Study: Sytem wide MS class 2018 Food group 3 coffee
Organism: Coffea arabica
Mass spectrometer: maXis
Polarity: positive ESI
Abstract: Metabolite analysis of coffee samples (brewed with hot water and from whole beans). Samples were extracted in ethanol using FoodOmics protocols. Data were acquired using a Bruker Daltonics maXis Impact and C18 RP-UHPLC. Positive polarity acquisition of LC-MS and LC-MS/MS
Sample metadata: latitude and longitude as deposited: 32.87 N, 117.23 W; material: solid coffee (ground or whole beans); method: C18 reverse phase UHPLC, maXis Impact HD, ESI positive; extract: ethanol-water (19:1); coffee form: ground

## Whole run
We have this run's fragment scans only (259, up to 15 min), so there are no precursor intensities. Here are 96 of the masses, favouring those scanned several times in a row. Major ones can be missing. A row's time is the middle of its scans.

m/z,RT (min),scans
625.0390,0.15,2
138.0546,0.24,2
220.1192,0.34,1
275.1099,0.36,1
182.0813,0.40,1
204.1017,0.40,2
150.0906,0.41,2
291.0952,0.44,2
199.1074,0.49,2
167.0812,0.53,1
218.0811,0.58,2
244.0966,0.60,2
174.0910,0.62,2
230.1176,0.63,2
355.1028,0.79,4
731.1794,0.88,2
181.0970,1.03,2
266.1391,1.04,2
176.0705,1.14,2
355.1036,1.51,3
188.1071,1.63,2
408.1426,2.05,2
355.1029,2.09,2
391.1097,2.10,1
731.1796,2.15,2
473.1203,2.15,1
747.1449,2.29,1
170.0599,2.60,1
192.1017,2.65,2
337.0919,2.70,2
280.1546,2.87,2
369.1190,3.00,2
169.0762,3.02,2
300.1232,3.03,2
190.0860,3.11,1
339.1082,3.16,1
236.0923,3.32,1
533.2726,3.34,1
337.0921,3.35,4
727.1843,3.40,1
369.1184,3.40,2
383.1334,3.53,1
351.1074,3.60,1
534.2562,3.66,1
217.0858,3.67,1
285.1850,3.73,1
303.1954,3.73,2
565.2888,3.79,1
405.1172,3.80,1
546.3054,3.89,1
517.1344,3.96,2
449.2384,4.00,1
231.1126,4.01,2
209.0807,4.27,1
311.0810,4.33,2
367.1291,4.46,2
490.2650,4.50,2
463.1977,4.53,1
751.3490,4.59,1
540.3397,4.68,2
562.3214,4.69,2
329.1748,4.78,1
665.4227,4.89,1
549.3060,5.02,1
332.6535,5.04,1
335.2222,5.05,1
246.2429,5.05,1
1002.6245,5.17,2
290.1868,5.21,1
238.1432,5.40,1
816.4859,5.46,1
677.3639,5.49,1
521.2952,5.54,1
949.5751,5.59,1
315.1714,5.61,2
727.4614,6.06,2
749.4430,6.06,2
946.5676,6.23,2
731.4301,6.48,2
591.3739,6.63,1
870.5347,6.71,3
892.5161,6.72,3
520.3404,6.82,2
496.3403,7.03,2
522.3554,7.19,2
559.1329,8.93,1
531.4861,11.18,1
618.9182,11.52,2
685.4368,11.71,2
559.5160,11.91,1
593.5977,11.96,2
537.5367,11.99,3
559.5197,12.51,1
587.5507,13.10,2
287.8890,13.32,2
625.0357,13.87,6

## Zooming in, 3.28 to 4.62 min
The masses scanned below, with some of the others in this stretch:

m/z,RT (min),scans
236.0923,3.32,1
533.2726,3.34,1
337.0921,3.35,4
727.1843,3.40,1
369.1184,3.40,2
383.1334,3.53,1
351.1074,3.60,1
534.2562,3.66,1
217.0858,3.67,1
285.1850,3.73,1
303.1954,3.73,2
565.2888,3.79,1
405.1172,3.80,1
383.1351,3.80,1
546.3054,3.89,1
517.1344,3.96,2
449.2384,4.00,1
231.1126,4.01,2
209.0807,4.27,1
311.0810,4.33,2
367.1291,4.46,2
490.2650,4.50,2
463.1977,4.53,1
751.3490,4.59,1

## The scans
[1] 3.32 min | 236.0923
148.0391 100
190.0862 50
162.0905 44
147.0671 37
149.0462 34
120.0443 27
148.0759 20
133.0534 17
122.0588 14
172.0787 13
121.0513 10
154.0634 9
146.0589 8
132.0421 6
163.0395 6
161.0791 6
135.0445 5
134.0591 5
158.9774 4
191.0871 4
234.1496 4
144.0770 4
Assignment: Ion C12H14NO4+, likely [M+H]+ of C12H13NO4; structure open.
Assigned peaks: 120.0443 C7H6NO+ (loss of C5H8O3) | 122.0588 C7H8NO+ (loss of C5H6O3) | 135.0445 C8H7O2+ (loss of C4H7NO2) | 146.0589 C9H8NO+ (loss of C3H6O3) | 147.0671 C9H9NO+• | 148.0391 C8H6NO2+ (loss of C4H8O2) | 148.0759 C9H10NO+ (loss of C3H4O3) | 149.0462 C8H7NO2+• | 162.0905 C10H12NO+ (loss of C2H2O3) | 190.0862 C11H12NO2+ (loss of CH2O2)

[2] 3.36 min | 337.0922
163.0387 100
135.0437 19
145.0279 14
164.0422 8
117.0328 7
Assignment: Ion C16H17O8+, likely [M+H]+ of C16H16O8; structure open. Likely class: Cinnamic acids and derivatives.
Assigned peaks: 117.0328 C8H5O+ | 135.0437 C8H7O2+ | 145.0279 C9H5O2+ (loss of C7H12O6) | 163.0387 C9H7O3+ (loss of C7H10O5)
Structure candidates for C16H16O8 [M+H]+, most likely first: Dactylifric acid, O=C(C=Cc1ccc(O)c(O)c1)OC1C=C(C(=O)O)CC(O)C1O: 0.14 | 3-Caffeoylquinic acid lactone, O=C(C=Cc1ccc(O)c(O)c1)OC1CC2(O)CC(OC2=O)C1O: 0.09 | 4-o-caffeoylshikimic acid, O=C(C=Cc1ccc(O)c(O)c1)OC1C(O)C=C(C(=O)O)CC1O: 0.07 | O=C(C=Cc1ccc(O)c(O)c1)OC12CC(O)C(O)C(C1)OC2=O: 0.05 | none of these: 0.65

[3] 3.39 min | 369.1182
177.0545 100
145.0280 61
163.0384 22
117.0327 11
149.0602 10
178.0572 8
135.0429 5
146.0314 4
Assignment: [M+H]+ of C17H20O9: 3-O-Feruloylquinic acid, COc1cc(C=CC(=O)OC2CC(O)(C(=O)O)CC(O)C2O)ccc1O, or an isomer much like it. Likely class: Organooxygen compounds.
Assigned peaks: 117.0327 C8H5O+ | 135.0429 C8H7O2+ | 145.0280 C9H5O2+ | 149.0602 C9H9O2+ | 163.0384 C9H7O3+ | 177.0545 C10H9O3+ (loss of C7H12O6)
Structure candidates for C17H20O9 [M+H]+, most likely first: 3-O-Feruloylquinic acid, COc1cc(C=CC(=O)OC2CC(O)(C(=O)O)CC(O)C2O)ccc1O: 0.36 | COc1ccc(C=CC(=O)OC2CC(O)(C(=O)O)CC(O)C2O)cc1O: 0.08 | 4-Feruloylquinic acid, COc1cc(C=CC(=O)OC2C(O)CC(O)(C(=O)O)CC2O)ccc1O: 0.04 | none of these: 0.52

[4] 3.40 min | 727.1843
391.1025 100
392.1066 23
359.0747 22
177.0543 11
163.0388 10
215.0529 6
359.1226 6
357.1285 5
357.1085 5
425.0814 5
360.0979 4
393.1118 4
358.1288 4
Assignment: Ion C33H36NaO17+, likely [M+Na]+ of C33H36O17; structure open. Likely class: Organooxygen compounds.
Assigned peaks: 163.0388 C9H7O3+ | 177.0543 C10H9O3+ | 215.0529 C7H12NaO6+ | 357.1085 C21H18NaO4+ | 357.1285 C18H22NaO6+ | 359.0747 C18H15O8+ | 359.1226 C21H20NaO4+ | 391.1025 C19H19O9+ | 425.0814 C20H18NaO9+
Structure candidates for C33H36O17 [M+Na]+, most likely first: COc1cc(C=CC(=O)OC2CC(O)(C(=O)OC3(C(=O)O)CC(O)C(O)C(OC(=O)C=Cc4ccc(O)c(O)c4)C3)CC(O)C2O)ccc1O (in silico): 0.13 | COc1cc(C=CC(=O)OC2CC(OC(=O)C3(O)CC(O)C(O)C(OC(=O)C=Cc4ccc(O)c(O)c4)C3)(C(=O)O)CC(O)C2O)ccc1O (in silico): 0.04 | none of these: 0.83

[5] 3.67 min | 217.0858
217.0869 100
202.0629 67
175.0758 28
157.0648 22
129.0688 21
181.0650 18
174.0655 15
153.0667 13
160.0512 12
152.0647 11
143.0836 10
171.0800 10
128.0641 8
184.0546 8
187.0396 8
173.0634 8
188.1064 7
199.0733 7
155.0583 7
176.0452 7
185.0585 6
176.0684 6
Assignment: Precursor loses H2O to 199.0733, 2 H2O to 181.0650, CH2O2 to 171.0800, C2H4O2 to 157.0648. Candidate ion formulas, none certain: C13H13O3+, score 0.94. If C13H13O3+: fragment formulas: 185.0585 C12H9O2+, 181.0650 C13H9O+, 175.0758 C11H11O2+, 171.0800 C12H11O+, 157.0648 C11H9O+, 129.0688 C10H9+. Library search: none.

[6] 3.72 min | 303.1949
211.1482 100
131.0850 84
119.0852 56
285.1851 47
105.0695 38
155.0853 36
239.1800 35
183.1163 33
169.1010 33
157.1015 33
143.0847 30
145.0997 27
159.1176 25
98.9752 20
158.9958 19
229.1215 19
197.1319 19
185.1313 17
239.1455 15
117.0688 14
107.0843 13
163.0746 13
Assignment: Ion formula C19H27O3+; adduct and structure open.
Assigned peaks: 105.0695 C8H9+ (loss of C11H18O3) | 107.0843 C8H11+ (loss of C11H16O3) | 117.0688 C9H9+ (loss of C10H18O3) | 119.0852 C9H11+ (loss of C10H16O3) | 131.0850 C10H11+ (loss of C9H16O3) | 143.0847 C11H11+ (loss of C8H16O3) | 155.0853 C12H11+ (loss of C7H16O3) | 157.1015 C12H13+ (loss of C7H14O3) | 163.0746 C10H11O2+ (loss of C9H16O) | 169.1010 C13H13+ (loss of C6H14O3) | 183.1163 C14H15+ (loss of C5H12O3) | 185.1313 C14H17+ (loss of C5H10O3) | 197.1319 C15H17+ (loss of C4H10O3) | 211.1482 C16H19+ (loss of C3H8O3) | 229.1215 C15H17O2+ (loss of C4H10O) | 239.1800 C18H23+ (loss of CH2O2 + H2O) | 285.1851 C19H25O2+ (loss of H2O)

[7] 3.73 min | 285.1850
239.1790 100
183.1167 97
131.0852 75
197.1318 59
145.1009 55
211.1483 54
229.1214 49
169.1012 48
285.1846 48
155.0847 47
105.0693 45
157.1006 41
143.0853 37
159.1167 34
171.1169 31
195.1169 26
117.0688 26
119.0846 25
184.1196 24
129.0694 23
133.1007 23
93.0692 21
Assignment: Ion formula C19H25O2+; adduct and structure open.
Assigned peaks: 93.0692 C7H9+ (loss of C12H16O2) | 105.0693 C8H9+ (loss of C11H16O2) | 117.0688 C9H9+ (loss of C10H16O2) | 119.0846 C9H11+ (loss of C10H14O2) | 129.0694 C10H9+ (loss of C9H16O2) | 131.0852 C10H11+ (loss of C9H14O2) | 133.1007 C10H13+ (loss of C9H12O2) | 143.0853 C11H11+ (loss of C8H14O2) | 145.1009 C11H13+ (loss of C8H12O2) | 155.0847 C12H11+ (loss of C7H14O2) | 157.1006 C12H13+ (loss of C7H12O2) | 159.1167 C12H15+ (loss of C7H10O2) | 169.1012 C13H13+ (loss of C6H12O2) | 171.1169 C13H15+ (loss of C6H10O2) | 183.1167 C14H15+ (loss of C5H10O2) | 195.1169 C15H15+ (loss of C4H10O2) | 197.1318 C15H17+ (loss of C4H8O2) | 211.1483 C16H19+ (loss of C3H6O2) | 229.1214 C15H17O2+ (loss of C4H8) | 239.1790 C18H23+ (loss of CH2O2) | 285.1846 C19H25O2+ precursor

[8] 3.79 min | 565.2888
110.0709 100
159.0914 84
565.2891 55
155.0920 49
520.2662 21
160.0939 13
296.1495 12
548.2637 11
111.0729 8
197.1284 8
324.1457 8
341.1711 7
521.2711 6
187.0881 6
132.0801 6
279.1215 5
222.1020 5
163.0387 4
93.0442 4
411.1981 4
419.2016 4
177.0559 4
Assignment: Ion C28H37N8O5+, likely [M+H]+ of C28H36N8O5; structure open. Likely class: Polypeptides.
Assigned peaks: 110.0709 C5H8N3+ | 132.0801 C9H10N+ | 155.0920 C6H11N4O+ | 159.0914 C10H11N2+ | 163.0387 C9H7O3+ | 197.1284 C10H17N2O2+ | 222.1020 C14H12N3+ | 341.1711 C17H21N6O2+ | 520.2662 C27H34N7O4+ (loss of CH3NO) | 565.2891 C28H37N8O5+ precursor
Structure candidates for C28H36N8O5 [M+H]+, most likely first: CC(C)CC(NC(=O)C1CCC(=O)N1)C(=O)NC(Cc1c[nH]c2ccccc12)C(=O)NC(Cc1cnc[nH]1)C(N)=O (in silico): 0.12 | CCC(C)C(NC(=O)C1CCC(=O)N1)C(=O)NC(Cc1c[nH]c2ccccc12)C(=O)NC(Cc1cnc[nH]1)C(N)=O (in silico): 0.06 | none of these: 0.82

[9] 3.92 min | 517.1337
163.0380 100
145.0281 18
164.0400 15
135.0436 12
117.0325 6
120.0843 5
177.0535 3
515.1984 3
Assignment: [M+H]+ of C25H24O12: Isochlorogenic acid A, O=C(C=Cc1ccc(O)c(O)c1)OC1CC(O)(C(=O)O)CC(OC(=O)C=Cc2ccc(O)c(O)c2)C1O, or an isomer much like it.
Assigned peaks: 117.0325 C8H5O+ | 135.0436 C8H7O2+ | 145.0281 C9H5O2+ | 163.0380 C9H7O3+
Structure candidates for C25H24O12 [M+H]+, most likely first: Isochlorogenic acid A, O=C(C=Cc1ccc(O)c(O)c1)OC1CC(O)(C(=O)O)CC(OC(=O)C=Cc2ccc(O)c(O)c2)C1O: 0.37 | Cynarin, O=C(C=Cc1ccc(O)c(O)c1)OC1CC(OC(=O)C=Cc2ccc(O)c(O)c2)(C(=O)O)CC(O)C1O: 0.10 | O=C(C=Cc1ccc(O)c(O)c1)OC1CC(OC(=O)C=Cc2ccc(O)c(O)c2)C(O)C(O)(C(=O)O)C1: 0.08 | 3,4-di-O-caffeoylquinic acid, O=C(C=Cc1ccc(O)c(O)c1)OC1CC(O)(C(=O)O)CC(O)C1OC(=O)C=Cc1ccc(O)c(O)c1: 0.07 | O=C(C=Cc1ccc(O)c(O)c1)OC1CC(O)(C(=O)O)CC(O)C1OC(=O)C=Cc1cccc(O)c1O: 0.05 | none of these: 0.33

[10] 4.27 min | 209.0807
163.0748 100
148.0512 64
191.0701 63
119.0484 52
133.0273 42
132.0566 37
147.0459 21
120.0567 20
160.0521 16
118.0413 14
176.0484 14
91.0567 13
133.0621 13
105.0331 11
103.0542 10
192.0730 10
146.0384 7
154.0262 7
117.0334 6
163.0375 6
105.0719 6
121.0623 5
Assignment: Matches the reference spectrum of 3,4-Dimethoxycinnamic acid. Formula C11H12O4, ion [M+H]+, structure COc1ccc(C=CC(=O)O)cc1OC. (Phenylpropanoids and polyketides > Cinnamic acids and derivatives).
Assigned peaks: 103.0542 C8H7+ (loss of C3H6O4) | 105.0331 C7H5O+ (loss of C4H8O3) | 117.0334 C8H5O+ (loss of C3H8O3) | 118.0413 C8H6O+• | 119.0484 C8H7O+ (loss of C3H6O3) | 120.0567 C8H8O+• | 132.0566 C9H8O+• | 133.0273 C8H5O2+ (loss of C3H8O2) | 148.0512 C9H8O2+• | 160.0521 C10H8O2+• | 163.0375 C9H7O3+ caffeoyl acylium | 163.0748 C10H11O2+ (loss of CH2O2) | 191.0701 C11H11O3+ (loss of H2O)

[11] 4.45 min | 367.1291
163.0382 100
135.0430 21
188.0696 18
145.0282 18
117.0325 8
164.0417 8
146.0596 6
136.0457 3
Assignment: Level 2: N-Caffeoyltryptophan | C20H18N2O5 | [M+H]+ | O=C(C=Cc1ccc(O)c(O)c1)NC(Cc1c[nH]c2ccccc12)C(=O)O. (Carboxylic acids and derivatives).
Assigned peaks: 117.0325 C8H5O+ | 135.0430 C8H7O2+ from *C=Cc1ccc(O)c(O)c1 | 145.0282 C9H5O2+ | 146.0596 C9H8NO+ | 163.0382 C9H7O3+ caffeoyl acylium | 188.0696 C11H10NO2+ from *C(Cc1c[nH]c2ccccc12)C(=O)O

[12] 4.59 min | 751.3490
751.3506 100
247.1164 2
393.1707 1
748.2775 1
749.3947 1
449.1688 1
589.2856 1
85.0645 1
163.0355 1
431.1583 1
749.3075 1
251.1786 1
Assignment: Tentative composition C36H56NaO15+. A better scan would help confirm this.
Assigned peaks: 85.0645 C5H9O+ | 163.0355 C7H8NaO3+ | 247.1164 C11H19O6+ | 251.1786 C19H23+ | 589.2856 C28H45O13+ (loss of C8H11NaO2) | 751.3506 C36H56NaO15+ precursor
Structure candidates for C36H56O15 [M+Na]+, most likely first: C=C1C2CCC3C4(C)CC(OC5OC(CO)C(O)C(OC6OC(CO)C(O)C(O)C6O)C5OC(=O)CC(C)C)CC(C(=O)O)C4CCC3(C2)C1O: 0.21 | C=C1C2CCC3C4(C)CC(OC5OC(CO)C(OC6OC(CO)C(O)C(O)C6O)C(O)C5OC(=O)CC(C)C)CC(C(=O)O)C4CCC3(C2)C1O: 0.07 | none of these: 0.72

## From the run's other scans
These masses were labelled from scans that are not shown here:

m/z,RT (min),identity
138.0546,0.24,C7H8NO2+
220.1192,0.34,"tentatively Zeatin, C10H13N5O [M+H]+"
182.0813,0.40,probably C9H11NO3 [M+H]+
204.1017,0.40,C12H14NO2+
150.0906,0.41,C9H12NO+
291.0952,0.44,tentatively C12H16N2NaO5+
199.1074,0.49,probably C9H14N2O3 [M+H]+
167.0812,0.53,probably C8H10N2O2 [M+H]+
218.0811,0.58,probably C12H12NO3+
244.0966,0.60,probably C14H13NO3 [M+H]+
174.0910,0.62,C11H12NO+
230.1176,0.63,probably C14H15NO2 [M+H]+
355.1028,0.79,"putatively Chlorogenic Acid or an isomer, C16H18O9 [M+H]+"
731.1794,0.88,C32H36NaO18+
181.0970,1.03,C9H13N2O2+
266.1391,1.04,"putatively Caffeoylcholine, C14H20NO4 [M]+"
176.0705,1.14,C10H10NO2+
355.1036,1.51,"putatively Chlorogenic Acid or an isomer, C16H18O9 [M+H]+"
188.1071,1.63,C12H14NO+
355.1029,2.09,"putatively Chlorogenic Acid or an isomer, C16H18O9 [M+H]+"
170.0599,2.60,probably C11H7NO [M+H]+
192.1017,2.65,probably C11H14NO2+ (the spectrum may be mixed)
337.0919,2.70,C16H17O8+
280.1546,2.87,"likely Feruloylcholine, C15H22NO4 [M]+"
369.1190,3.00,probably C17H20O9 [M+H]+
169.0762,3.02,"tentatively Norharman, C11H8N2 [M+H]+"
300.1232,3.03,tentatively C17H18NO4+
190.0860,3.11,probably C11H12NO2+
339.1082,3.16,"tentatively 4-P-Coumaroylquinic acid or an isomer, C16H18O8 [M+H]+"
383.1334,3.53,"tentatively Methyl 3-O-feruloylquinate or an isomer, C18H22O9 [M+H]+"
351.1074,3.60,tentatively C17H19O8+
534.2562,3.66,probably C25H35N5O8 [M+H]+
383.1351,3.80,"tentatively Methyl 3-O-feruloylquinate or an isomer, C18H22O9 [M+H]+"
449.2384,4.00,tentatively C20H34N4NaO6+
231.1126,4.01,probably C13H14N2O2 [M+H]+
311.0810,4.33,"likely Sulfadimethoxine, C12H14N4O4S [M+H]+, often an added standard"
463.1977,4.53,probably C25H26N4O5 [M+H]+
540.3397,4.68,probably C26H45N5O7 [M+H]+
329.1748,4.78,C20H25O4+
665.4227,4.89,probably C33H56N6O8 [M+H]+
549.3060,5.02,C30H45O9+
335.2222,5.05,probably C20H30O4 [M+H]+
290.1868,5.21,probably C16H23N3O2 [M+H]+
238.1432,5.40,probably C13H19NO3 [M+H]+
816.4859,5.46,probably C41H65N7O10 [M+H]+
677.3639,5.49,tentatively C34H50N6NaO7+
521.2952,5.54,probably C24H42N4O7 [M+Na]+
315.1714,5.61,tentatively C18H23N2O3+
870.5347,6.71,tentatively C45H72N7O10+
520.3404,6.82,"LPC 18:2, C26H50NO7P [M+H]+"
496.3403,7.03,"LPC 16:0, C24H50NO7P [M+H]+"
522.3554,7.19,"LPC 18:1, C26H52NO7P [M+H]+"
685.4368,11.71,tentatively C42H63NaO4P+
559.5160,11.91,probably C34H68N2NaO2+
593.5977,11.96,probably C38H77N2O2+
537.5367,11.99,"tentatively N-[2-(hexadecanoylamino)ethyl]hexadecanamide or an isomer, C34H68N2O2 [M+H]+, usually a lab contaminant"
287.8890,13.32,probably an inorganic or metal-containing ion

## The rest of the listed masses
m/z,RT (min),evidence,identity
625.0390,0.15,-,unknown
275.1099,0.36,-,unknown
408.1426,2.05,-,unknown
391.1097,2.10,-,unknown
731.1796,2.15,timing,probably [2M+Na]+ of the molecule that gives 355.1029 (putatively Chlorogenic Acid or an isomer)
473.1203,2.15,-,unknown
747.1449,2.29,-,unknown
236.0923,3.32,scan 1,probably C12H13NO4 [M+H]+
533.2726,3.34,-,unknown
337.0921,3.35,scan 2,probably C16H16O8 [M+H]+
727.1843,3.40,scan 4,probably C33H36O17 [M+Na]+
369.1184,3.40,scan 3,"3-O-Feruloylquinic acid or an isomer, C17H20O9 [M+H]+"
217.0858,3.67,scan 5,unknown
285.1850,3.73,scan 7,C19H25O2+
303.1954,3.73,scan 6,C19H27O3+
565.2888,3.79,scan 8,probably C28H36N8O5 [M+H]+
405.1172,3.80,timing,probably [M+Na]+ of the molecule that gives 383.1351 (tentatively Methyl 3-O-feruloylquinate or an isomer)
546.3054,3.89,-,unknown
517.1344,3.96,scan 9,"Isochlorogenic acid A or an isomer, C25H24O12 [M+H]+"
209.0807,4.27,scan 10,"putatively 3,4-Dimethoxycinnamic acid, C11H12O4 [M+H]+"
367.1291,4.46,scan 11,"putatively N-Caffeoyltryptophan, C20H18N2O5 [M+H]+"
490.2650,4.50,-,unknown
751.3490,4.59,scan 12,tentatively C36H56NaO15+
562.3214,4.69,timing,probably [M+Na]+ of the molecule that gives 540.3397 (C26H45N5O7)
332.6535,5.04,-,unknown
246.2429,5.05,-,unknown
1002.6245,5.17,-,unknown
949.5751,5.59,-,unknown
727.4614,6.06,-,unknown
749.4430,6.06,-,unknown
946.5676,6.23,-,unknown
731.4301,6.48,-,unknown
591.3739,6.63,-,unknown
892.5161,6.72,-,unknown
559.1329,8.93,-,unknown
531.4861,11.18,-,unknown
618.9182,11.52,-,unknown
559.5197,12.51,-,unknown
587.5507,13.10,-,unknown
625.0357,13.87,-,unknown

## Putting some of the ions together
- At 2.09 min, 2 masses probably come from one molecule, putatively Chlorogenic Acid or an isomer (C16H18O9): 355.1029 [M+H]+ and 731.1796 [2M+Na]+.
- At 3.80 min, 2 masses probably come from one molecule, tentatively Methyl 3-O-feruloylquinate or an isomer (C18H22O9): 383.1351 [M+H]+ and 405.1172 [M+Na]+.
- At 4.68 min, 2 masses probably come from one molecule, C26H45N5O7: 540.3397 [M+H]+ and 562.3214 [M+Na]+.